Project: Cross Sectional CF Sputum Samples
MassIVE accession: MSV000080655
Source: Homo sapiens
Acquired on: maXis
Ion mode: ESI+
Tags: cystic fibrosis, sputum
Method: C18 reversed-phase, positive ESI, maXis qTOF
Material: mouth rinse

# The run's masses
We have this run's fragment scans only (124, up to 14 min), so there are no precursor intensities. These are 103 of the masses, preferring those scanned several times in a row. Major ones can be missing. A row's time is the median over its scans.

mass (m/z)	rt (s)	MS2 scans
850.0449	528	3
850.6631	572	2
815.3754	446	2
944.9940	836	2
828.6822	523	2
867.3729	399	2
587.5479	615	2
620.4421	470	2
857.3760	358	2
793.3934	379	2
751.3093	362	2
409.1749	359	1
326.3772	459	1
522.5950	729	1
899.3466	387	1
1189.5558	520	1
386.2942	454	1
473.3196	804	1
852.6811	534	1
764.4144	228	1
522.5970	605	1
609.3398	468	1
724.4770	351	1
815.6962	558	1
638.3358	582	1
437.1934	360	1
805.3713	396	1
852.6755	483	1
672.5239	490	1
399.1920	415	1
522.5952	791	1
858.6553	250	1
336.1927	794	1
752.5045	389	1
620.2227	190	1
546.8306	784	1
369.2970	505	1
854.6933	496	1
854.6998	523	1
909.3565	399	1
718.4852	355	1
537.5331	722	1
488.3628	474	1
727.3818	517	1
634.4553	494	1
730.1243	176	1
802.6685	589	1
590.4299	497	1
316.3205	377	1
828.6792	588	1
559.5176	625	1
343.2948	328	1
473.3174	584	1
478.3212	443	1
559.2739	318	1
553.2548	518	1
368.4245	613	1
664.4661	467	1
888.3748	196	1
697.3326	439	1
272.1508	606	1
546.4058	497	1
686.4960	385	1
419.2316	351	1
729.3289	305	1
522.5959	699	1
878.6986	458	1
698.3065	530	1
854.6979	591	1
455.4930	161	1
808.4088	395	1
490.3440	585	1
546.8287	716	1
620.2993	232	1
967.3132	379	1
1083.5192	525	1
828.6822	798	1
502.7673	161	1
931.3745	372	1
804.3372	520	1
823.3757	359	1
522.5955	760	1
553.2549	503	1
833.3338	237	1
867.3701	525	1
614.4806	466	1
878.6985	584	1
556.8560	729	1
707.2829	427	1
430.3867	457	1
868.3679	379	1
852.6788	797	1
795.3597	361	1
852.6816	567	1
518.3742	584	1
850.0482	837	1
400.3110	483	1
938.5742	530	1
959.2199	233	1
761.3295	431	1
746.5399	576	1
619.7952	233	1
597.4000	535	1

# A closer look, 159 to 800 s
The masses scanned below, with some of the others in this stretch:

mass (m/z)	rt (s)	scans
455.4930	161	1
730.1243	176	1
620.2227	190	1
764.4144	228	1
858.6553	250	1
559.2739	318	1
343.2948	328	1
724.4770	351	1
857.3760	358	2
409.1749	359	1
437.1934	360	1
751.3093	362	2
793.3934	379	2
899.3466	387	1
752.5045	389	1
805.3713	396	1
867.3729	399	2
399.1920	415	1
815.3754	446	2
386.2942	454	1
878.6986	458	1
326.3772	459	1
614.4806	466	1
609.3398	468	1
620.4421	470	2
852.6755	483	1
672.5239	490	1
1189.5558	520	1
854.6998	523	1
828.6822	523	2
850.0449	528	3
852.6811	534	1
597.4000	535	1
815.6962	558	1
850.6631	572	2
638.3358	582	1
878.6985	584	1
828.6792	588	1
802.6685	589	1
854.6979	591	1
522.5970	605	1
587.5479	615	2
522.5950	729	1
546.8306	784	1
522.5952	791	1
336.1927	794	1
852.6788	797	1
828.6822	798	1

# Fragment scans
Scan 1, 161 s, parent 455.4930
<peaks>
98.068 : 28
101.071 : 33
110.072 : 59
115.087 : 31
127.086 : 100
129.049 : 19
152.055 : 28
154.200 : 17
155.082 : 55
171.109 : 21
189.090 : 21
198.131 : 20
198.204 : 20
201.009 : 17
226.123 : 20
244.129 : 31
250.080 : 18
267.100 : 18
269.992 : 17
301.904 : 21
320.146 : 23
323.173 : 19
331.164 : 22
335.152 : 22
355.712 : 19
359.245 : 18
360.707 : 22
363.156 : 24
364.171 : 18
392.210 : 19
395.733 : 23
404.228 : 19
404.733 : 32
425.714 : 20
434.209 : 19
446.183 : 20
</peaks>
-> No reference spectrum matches. No confident formula. Fragments with one fitting formula: 115.087 C5H11N2O+, 101.071 C4H9N2O+.

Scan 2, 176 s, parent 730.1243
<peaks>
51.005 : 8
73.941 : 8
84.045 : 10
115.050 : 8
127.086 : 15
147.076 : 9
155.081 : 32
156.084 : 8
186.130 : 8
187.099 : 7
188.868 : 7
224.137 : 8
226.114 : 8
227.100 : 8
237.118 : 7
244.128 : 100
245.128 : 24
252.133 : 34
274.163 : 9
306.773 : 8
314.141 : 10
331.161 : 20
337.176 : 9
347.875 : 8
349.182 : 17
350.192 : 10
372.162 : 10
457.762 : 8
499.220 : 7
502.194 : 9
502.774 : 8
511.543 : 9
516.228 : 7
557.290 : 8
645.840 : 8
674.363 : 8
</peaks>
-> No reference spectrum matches. No confident formula. Fragments with one fitting formula: 147.076 C5H11N2O3+, 115.050 C4H7N2O2+, 84.045 C4H6NO+.

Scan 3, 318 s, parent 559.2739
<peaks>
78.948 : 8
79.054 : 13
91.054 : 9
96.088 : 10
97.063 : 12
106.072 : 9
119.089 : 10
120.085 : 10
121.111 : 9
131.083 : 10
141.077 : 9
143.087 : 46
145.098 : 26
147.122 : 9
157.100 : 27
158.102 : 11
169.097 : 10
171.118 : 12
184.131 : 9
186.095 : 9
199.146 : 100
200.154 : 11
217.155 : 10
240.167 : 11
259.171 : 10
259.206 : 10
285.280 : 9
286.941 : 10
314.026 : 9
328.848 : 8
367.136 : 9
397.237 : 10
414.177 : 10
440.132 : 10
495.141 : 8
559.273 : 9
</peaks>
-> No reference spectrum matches. No confident formula. Fragments with one fitting formula: 171.118 C13H15+, 91.054 C7H7+, 79.054 C6H7+.

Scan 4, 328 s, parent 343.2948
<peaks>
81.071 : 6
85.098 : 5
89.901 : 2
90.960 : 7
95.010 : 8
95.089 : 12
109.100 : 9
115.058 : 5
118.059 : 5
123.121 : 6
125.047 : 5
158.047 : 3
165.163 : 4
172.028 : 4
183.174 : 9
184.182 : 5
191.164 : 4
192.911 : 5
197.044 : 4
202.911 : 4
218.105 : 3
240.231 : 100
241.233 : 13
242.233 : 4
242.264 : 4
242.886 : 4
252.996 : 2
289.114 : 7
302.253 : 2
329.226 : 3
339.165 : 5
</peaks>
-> Ion formula C19H39N2O3+; adduct and structure open. Likely class: Carboxylic acids and derivatives.
Assigned peaks:
- m/z 81.071 C6H9+
- m/z 165.163 C12H21+
- m/z 183.174 C12H23O+
- m/z 240.231 C15H30NO+

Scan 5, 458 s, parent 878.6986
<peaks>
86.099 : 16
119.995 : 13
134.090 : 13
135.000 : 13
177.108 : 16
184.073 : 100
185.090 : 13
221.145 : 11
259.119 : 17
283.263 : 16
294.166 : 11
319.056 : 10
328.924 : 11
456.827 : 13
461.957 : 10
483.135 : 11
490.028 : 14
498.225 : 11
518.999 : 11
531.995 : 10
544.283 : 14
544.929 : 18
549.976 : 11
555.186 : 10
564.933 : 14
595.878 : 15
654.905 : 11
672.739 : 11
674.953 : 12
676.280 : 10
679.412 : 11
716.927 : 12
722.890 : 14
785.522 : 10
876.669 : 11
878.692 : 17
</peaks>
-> ether phosphatidylcholine; PC O-44:5; C52H96NO7P; [M+H]+.
Assigned peaks:
- m/z 184.073 C5H15NO4P+
- m/z 283.263 C18H35O2+
- m/z 672.739 C47H94N+
- m/z 878.692 precursor

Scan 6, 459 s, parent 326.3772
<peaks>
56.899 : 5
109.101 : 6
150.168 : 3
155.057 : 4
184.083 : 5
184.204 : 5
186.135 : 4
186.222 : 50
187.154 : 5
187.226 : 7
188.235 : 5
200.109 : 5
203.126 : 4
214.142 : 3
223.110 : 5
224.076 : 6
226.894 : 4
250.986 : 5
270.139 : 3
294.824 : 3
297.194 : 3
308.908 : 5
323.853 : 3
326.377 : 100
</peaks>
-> Didecyl-dimethylammonium, CCCCCCCCCC[N+](C)(C)CCCCCCCCCC or a close isomer (C22H48N, [M]+). Likely class: Organonitrogen compounds.
Chance of each structure for C22H48N [M]+:
- Didecyl-dimethylammonium, CCCCCCCCCC[N+](C)(C)CCCCCCCCCC (44%)
- not listed (56%)
Assigned peaks:
- m/z 186.222 C12H28N+
- m/z 326.377 precursor

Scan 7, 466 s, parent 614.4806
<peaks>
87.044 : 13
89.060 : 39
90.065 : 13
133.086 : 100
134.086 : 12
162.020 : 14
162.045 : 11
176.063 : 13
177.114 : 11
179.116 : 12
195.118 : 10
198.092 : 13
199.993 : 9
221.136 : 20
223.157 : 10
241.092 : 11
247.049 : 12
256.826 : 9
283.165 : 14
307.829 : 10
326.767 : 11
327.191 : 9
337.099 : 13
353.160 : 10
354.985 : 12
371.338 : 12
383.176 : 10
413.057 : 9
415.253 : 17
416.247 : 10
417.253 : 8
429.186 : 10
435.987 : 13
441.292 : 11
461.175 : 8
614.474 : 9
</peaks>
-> Tentative composition C31H68NO10+.
Chance of each structure for C31H64O10 [M+NH4]+:
- CCCCCCCCCCCCCOCCOCCOCCOCCOCCOCCOCCOCCOCCO (20%)
- not listed (80%)
Assigned peaks:
- m/z 87.044 C4H7O2+
- m/z 89.060 C4H9O2+
- m/z 133.086 C6H13O3+
- m/z 177.114 C11H15NO+•
- m/z 195.118 C15H15+
- m/z 198.092 C13H12NO+
- m/z 223.157 C13H21NO2+•
- m/z 241.092 C8H17O8+
- m/z 415.253 C18H39O10+
- m/z 416.247 C17H38NO10+

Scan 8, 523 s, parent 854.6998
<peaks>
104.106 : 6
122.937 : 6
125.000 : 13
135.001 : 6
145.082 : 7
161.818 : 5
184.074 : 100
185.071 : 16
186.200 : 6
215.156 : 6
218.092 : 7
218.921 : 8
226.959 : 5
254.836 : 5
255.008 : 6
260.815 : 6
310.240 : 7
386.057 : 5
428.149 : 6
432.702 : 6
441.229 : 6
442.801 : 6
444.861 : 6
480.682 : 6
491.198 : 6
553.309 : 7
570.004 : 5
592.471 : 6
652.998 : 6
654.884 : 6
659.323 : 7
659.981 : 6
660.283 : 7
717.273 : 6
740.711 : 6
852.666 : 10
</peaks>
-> Level 3: PC O-42:3 | C50H96NO7P | [M+H]+.
Assigned peaks:
- m/z 125.000 C2H6O4P+
- m/z 184.074 C5H15NO4P+
- m/z 592.471 C32H67NO6P+

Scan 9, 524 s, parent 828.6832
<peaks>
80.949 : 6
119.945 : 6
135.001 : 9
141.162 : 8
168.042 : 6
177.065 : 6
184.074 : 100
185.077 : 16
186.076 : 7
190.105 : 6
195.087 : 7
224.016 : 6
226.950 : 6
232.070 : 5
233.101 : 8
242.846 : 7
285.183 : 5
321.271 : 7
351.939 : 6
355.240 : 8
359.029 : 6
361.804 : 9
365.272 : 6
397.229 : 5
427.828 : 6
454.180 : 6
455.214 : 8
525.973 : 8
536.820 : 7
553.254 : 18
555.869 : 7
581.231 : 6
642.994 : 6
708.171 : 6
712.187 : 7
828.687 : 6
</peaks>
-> ether phosphatidylcholine; PC O-40:2; C48H94NO7P; [M+H]+.
Assigned peaks:
- m/z 168.042 C4H11NO4P+
- m/z 184.074 C5H15NO4P+
- m/z 828.687 precursor

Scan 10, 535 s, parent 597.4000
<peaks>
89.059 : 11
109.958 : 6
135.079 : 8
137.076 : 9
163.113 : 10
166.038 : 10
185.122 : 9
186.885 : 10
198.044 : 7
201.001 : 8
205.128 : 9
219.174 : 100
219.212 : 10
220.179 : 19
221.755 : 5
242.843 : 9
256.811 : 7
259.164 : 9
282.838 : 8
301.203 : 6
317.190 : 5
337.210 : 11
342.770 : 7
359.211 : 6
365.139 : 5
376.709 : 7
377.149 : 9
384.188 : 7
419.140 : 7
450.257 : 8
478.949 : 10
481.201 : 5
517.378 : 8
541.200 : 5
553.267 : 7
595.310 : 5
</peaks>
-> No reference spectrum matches. No confident formula. Fragments with one fitting formula: 163.113 C11H15O+, 89.059 C4H9O2+.

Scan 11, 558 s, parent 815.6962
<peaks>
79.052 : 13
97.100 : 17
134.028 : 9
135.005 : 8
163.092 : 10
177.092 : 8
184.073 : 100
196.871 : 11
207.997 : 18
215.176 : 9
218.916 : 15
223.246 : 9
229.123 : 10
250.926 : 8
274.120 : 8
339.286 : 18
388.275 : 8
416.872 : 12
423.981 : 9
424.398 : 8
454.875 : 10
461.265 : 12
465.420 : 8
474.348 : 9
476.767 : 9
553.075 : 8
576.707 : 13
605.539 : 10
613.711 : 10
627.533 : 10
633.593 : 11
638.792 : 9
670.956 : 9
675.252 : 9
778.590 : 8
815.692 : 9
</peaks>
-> sphingomyelin; SM 42:1;O2; C47H95N2O6P; [M+H]+.
Assigned peaks:
- m/z 97.100 C7H13+
- m/z 177.092 C11H13O2+
- m/z 184.073 C5H15NO4P+
- m/z 215.176 C11H23N2O2+
- m/z 229.123 C15H17O2+
- m/z 274.120 C12H21NO4P+
- m/z 605.539 C34H74N2O4P+
- m/z 815.692 precursor

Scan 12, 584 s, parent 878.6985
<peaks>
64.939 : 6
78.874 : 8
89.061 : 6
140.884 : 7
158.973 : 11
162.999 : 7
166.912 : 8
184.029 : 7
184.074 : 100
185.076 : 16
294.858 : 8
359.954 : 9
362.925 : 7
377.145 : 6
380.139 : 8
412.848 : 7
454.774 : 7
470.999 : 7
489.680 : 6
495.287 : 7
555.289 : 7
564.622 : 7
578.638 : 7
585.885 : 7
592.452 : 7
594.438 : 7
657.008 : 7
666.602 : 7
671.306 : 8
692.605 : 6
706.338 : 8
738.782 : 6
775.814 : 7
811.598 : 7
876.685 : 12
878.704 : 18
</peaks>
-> Level 3: PC O-44:5 | C52H96NO7P | [M+H]+. Only the total of carbons and double bonds is known.
Assigned peaks:
- m/z 184.074 C5H15NO4P+
- m/z 495.287 C27H44O6P+
- m/z 592.452 C35H63NO4P+
- m/z 878.704 precursor

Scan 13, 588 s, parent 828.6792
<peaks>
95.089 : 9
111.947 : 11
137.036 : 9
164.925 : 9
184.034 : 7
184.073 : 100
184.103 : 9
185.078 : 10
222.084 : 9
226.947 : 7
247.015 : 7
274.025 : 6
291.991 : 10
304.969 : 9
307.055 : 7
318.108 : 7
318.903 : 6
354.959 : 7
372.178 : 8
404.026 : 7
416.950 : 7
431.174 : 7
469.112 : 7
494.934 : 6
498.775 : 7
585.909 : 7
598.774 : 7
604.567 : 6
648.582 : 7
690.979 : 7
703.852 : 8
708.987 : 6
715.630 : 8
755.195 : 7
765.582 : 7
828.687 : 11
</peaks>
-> ether phosphatidylcholine; PC O-40:2; C48H94NO7P; [M+H]+. Only the total of carbons and double bonds is known.
Assigned peaks:
- m/z 137.036 C4H10O3P+
- m/z 184.073 C5H15NO4P+
- m/z 318.108 C13H21NO6P+
- m/z 604.567 C39H74NO3+
- m/z 828.687 precursor

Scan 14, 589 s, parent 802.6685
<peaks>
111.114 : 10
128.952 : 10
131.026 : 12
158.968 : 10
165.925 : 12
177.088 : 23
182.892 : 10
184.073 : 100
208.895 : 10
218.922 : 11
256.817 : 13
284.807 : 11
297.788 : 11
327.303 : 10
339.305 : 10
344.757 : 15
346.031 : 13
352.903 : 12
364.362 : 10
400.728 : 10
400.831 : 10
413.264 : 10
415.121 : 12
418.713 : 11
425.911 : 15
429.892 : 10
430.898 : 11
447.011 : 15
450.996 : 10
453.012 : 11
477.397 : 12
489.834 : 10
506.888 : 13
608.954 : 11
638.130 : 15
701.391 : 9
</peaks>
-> ether phosphatidylcholine; PC O-38:1; C46H92NO7P; [M+H]+. Only the total of carbons and double bonds is known.
Assigned peaks:
- m/z 158.968 CH4O7P+
- m/z 184.073 C5H15NO4P+
- m/z 327.303 C24H39+
- m/z 339.305 C25H39+
- m/z 413.264 C19H42O7P+

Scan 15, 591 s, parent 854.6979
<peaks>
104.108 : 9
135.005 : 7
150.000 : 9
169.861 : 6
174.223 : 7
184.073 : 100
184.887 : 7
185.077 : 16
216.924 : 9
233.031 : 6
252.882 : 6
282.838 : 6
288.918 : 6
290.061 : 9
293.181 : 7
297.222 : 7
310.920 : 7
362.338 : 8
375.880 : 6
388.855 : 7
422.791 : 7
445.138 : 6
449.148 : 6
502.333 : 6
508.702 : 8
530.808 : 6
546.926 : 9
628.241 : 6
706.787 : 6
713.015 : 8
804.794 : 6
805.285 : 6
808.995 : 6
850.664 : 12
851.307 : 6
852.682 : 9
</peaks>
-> Level 3: PC O-42:3 | C50H96NO7P | [M+H]+.
Assigned peaks:
- m/z 104.108 C5H14NO+
- m/z 184.073 C5H15NO4P+
- m/z 297.222 C21H29O+

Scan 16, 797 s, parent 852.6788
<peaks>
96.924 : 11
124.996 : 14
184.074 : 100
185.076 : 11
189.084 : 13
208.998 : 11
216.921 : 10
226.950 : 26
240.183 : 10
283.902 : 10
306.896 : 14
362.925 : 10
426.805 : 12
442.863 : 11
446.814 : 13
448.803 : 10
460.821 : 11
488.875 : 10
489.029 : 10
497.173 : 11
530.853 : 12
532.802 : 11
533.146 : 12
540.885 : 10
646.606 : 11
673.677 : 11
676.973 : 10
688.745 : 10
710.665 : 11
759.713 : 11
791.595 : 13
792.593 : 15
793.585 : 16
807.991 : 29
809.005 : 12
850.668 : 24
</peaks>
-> [M+H]+ of PC O-42:4, C50H94NO7P (rule-based lipid annotation).
Assigned peaks:
- m/z 184.074 C5H15NO4P+
- m/z 208.998 C9H6O4P+
- m/z 759.713 C49H93NO4+•

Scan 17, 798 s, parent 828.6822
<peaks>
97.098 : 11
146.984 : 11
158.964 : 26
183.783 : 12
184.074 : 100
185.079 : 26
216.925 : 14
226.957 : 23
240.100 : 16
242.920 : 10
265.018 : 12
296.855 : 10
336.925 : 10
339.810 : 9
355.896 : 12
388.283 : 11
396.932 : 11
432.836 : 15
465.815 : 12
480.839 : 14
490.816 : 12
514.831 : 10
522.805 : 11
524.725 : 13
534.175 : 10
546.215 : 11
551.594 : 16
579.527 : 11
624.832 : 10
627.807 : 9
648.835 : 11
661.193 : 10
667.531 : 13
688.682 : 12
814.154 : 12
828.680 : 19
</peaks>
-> Tentative composition C48H95NO7P+. This scan alone may not settle the call. Much of the strong signal is not assigned to this ion.

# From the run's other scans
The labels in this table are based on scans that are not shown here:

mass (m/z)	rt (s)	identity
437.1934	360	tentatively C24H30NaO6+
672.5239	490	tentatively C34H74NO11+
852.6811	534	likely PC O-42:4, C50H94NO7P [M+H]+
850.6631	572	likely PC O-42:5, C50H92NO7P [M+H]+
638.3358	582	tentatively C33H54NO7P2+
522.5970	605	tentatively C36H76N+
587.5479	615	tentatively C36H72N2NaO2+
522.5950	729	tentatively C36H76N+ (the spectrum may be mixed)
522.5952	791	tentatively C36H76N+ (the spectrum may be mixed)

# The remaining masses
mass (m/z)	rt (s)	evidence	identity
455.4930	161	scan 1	unknown
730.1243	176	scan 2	unknown
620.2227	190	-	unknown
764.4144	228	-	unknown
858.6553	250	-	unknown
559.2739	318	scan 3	unknown
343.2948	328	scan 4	C19H39N2O3+
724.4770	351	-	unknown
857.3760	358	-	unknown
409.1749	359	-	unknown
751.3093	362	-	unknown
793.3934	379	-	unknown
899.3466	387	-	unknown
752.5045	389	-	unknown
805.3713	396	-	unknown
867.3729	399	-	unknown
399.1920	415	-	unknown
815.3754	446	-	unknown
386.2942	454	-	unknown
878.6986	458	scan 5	PC O-44:5, C52H96NO7P [M+H]+
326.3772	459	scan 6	Didecyl-dimethylammonium or an isomer, C22H48N [M]+, usually a lab contaminant
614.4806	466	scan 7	tentatively C31H68NO10+
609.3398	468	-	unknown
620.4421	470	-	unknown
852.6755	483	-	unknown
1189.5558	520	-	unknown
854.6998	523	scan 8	PC O-42:3, C50H96NO7P [M+H]+
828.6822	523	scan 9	PC O-40:2, C48H94NO7P [M+H]+
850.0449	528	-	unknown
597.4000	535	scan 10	unknown
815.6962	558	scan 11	SM 42:1;O2, C47H95N2O6P [M+H]+
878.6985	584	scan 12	PC O-44:5, C52H96NO7P [M+H]+
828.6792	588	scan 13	PC O-40:2, C48H94NO7P [M+H]+
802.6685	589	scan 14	PC O-38:1, C46H92NO7P [M+H]+
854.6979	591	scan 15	PC O-42:3, C50H96NO7P [M+H]+
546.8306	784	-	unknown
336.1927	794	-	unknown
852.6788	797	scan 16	PC O-42:4, C50H94NO7P [M+H]+
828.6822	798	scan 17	tentatively C48H95NO7P+ (the spectrum may be mixed)